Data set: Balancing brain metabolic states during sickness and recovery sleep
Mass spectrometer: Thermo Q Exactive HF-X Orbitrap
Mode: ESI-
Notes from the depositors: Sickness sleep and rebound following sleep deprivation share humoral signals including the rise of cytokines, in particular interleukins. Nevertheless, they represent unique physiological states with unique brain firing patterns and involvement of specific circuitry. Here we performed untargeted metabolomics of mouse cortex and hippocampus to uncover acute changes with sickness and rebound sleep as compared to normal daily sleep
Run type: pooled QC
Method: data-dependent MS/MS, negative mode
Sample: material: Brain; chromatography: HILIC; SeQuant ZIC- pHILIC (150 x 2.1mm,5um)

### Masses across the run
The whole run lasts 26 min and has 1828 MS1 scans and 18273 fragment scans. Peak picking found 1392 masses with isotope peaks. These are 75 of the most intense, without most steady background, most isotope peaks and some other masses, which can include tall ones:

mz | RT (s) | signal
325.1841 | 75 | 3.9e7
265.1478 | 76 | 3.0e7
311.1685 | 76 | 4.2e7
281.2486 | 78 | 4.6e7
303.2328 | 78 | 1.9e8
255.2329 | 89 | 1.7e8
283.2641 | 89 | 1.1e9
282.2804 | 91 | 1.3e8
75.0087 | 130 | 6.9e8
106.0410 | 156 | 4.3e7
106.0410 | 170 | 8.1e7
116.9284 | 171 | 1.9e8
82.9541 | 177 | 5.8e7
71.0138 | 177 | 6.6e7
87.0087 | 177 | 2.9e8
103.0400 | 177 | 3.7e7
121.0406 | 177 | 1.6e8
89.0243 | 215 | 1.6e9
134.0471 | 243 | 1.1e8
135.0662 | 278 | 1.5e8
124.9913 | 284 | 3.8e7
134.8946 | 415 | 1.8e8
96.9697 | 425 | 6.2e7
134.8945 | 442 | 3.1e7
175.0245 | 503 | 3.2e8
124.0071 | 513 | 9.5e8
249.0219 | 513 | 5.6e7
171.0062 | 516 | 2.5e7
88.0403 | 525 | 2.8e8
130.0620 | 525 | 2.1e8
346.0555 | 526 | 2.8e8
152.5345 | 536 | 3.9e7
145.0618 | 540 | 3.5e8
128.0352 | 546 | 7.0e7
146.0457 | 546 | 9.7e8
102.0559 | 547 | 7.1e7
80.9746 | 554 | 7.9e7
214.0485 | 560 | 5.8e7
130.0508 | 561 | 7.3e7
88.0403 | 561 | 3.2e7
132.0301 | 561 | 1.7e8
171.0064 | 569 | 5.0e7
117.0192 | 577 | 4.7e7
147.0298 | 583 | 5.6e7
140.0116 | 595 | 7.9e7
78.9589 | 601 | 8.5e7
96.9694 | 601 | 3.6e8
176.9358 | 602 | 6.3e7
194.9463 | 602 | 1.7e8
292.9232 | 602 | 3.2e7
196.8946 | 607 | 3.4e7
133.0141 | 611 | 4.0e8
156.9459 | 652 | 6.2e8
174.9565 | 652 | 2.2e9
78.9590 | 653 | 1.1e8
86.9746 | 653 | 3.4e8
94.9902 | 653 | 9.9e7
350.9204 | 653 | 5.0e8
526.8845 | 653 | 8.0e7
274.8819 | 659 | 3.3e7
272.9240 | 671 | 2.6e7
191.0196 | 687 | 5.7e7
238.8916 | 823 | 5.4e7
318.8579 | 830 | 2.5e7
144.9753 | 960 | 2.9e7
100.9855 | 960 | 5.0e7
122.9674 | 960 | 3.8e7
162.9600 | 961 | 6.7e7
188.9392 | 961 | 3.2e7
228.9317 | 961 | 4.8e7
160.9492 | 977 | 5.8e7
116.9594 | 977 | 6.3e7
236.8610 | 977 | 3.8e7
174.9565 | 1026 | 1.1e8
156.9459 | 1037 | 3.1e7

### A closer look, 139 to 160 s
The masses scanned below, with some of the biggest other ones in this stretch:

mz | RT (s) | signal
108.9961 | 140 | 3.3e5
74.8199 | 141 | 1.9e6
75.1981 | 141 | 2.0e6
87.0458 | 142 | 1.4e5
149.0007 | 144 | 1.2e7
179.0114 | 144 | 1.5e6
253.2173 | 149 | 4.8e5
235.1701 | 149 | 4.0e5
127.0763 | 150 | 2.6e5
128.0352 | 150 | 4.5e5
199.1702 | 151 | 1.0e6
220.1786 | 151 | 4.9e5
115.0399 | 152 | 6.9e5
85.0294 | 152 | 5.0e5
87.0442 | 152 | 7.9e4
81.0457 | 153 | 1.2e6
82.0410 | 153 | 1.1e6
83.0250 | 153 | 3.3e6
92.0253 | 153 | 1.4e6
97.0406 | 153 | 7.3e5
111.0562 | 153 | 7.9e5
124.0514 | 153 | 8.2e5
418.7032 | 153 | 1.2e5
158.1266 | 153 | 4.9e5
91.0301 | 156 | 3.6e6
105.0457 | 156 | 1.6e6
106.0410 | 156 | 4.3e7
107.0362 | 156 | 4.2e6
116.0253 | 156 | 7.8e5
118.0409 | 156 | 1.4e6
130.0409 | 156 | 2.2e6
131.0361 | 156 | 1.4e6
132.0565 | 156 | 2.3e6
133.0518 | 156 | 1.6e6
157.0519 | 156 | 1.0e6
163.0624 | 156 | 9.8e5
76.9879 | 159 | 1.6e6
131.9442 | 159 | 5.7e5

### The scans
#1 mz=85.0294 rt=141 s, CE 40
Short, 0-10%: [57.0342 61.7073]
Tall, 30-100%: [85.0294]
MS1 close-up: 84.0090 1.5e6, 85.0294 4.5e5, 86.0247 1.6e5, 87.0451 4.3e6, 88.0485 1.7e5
Composition C4H5O2-; not identified further. This ion alone may not settle the call.
Peak assignments: 57.0342 = C3H5O- | 85.0294 = C4H5O2- precursor

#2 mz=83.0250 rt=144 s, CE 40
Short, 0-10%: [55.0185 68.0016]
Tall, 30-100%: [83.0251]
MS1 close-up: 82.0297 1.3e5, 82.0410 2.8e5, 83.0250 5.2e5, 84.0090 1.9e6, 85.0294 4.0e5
Likely formula C3H4N2O ([M-H]-, ion C3H3N2O-).

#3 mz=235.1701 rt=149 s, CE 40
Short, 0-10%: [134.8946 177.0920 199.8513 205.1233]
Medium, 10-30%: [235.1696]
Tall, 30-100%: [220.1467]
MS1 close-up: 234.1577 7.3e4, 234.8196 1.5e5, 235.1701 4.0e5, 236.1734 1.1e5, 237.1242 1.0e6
Likely formula C15H24O2 ([M-H]-, ion C15H23O2-).
Peak assignments: 177.0920 = C11H13O2- | 205.1233 = C13H17O2- | 220.1467 = C14H20O2-• | 235.1696 = C15H23O2- precursor
Possible structures for C15H24O2 [M-H]- (probability): 2,6-di-tert-butyl-4-methoxyphenol, COc1cc(C(C)(C)C)c(O)c(C(C)(C)C)c1: 0.30 | 2,5-Di-tert-butyl-4-methoxyphenol, COc1cc(C(C)(C)C)c(O)cc1C(C)(C)C: 0.16 | other: 0.54

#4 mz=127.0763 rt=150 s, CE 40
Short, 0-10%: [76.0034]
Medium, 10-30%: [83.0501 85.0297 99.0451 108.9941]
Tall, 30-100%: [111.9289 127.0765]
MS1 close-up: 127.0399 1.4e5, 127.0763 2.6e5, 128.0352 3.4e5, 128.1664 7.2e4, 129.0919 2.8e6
Likely formula C7H12O2 ([M-H]-, ion C7H11O2-).

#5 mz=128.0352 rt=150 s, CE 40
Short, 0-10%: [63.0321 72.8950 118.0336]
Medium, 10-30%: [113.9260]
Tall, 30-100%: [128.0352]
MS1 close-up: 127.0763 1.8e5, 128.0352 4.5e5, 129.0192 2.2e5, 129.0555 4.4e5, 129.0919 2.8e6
Ion formula probably C5H6NO3-.

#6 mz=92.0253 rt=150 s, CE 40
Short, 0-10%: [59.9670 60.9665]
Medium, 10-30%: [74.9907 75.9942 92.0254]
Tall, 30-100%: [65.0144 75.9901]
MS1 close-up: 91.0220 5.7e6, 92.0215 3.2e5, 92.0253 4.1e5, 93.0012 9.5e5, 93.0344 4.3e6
Ion formula probably C4H2N3-. This spectrum alone may not be enough to confirm it. Much of the strong signal is not assigned to this ion.

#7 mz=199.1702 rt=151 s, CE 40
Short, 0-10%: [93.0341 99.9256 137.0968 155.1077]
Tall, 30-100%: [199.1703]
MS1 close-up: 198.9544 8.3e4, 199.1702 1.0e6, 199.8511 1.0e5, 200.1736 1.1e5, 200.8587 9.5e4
Likely formula C12H24O2 ([M-H]-, ion C12H23O2-).

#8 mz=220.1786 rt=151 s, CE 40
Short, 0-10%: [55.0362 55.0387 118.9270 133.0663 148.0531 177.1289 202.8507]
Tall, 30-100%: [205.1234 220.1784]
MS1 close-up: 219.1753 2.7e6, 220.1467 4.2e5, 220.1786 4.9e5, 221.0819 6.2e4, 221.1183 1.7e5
Ion formula probably C15H23O-. What was isolated is the M+1 isotope of that ion.

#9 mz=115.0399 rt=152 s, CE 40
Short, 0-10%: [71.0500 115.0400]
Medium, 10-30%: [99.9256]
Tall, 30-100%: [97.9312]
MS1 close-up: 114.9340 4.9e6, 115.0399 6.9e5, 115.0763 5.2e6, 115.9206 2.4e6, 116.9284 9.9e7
Likely formula C5H8O3 ([M-H]-, ion C5H7O3-). The spectrum may be mixed.

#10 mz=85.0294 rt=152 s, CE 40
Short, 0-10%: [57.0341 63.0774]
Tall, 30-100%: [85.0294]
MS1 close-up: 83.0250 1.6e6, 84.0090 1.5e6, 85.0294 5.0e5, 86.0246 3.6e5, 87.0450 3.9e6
Likely formula C4H6O2 ([M-H]-, ion C4H5O2-). This scan alone may not settle the call.
Peak assignments: 57.0341 = C3H5O- | 85.0294 = C4H5O2- precursor
Possible structures for C4H6O2 [M-H]- (probability): Methacrylic acid, C=C(C)C(=O)O: 0.47 | Crotonic acid, CC=CC(=O)O: 0.13 | other: 0.40

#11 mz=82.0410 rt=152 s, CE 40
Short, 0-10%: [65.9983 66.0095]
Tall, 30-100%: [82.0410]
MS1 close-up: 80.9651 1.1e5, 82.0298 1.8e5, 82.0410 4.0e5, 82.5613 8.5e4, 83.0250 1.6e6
Likely formula C3H5N3 ([M-H]-, ion C3H4N3-).

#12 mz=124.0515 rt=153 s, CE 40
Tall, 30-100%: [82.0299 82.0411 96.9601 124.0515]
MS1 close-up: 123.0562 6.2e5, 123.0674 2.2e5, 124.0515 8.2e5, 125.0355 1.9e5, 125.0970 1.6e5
Likely formula C5H7N3O ([M-H]-, ion C5H6N3O-).
Peak assignments: 82.0299 = C4H4NO- | 82.0411 = C3H4N3- | 124.0515 = C5H6N3O- precursor

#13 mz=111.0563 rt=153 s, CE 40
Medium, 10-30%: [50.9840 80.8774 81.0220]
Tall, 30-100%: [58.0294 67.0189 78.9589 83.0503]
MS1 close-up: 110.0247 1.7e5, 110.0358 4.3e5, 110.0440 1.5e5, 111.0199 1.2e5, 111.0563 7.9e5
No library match. Formula: undetermined.

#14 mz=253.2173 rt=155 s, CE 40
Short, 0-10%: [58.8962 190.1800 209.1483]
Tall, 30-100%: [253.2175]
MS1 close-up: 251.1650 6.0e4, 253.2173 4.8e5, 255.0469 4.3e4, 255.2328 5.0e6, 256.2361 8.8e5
Composition C16H29O2-; not identified further.

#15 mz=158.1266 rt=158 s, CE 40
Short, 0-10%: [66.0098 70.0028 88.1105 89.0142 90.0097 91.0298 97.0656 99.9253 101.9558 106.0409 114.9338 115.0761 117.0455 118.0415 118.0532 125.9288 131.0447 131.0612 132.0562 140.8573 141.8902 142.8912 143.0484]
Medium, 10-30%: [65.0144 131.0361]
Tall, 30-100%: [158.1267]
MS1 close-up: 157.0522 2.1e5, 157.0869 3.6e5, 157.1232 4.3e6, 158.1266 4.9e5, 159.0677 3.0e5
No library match. Formula: undetermined.

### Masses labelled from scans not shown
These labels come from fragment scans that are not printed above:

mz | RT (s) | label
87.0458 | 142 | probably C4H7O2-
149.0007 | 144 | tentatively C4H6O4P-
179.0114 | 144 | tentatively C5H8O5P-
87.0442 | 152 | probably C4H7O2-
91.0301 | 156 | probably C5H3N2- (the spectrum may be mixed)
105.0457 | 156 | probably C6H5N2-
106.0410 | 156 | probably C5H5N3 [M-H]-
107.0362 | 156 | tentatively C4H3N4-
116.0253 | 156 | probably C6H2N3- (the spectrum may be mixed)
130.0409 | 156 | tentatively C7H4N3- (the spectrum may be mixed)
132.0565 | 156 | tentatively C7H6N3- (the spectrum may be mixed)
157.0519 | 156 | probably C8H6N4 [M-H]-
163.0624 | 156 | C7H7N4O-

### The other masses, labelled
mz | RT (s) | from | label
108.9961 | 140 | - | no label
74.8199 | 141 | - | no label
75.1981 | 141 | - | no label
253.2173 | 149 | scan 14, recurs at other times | probably C16H29O2- (perhaps background, or a peak's tail)
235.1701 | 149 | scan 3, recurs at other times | probably C15H24O2 [M-H]- (perhaps background, or a peak's tail)
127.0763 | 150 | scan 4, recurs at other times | probably C7H12O2 [M-H]- (perhaps background, or a peak's tail)
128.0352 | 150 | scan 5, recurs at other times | tentatively C5H6NO3- (perhaps background, or a peak's tail)
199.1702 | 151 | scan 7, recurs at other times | probably C12H24O2 [M-H]- (perhaps background, or a peak's tail)
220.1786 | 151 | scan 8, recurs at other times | perhaps an isotope peak of C15H23O- (perhaps background, or a peak's tail)
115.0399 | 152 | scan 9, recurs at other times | probably C5H8O3 [M-H]- (the spectrum may be mixed) (perhaps background, or a peak's tail)
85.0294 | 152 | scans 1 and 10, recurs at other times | probably C4H6O2 [M-H]- (perhaps background, or a peak's tail)
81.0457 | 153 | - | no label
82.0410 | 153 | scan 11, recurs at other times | probably C3H5N3 [M-H]- (perhaps background, or a peak's tail)
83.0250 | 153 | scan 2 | probably C3H4N2O [M-H]-
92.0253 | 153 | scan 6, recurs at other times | tentatively C4H2N3- (the spectrum may be mixed) (perhaps background, or a peak's tail)
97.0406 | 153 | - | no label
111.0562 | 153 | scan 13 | no label
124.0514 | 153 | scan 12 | probably C5H7N3O [M-H]-
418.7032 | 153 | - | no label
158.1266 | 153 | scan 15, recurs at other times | no label (perhaps background, or a peak's tail)
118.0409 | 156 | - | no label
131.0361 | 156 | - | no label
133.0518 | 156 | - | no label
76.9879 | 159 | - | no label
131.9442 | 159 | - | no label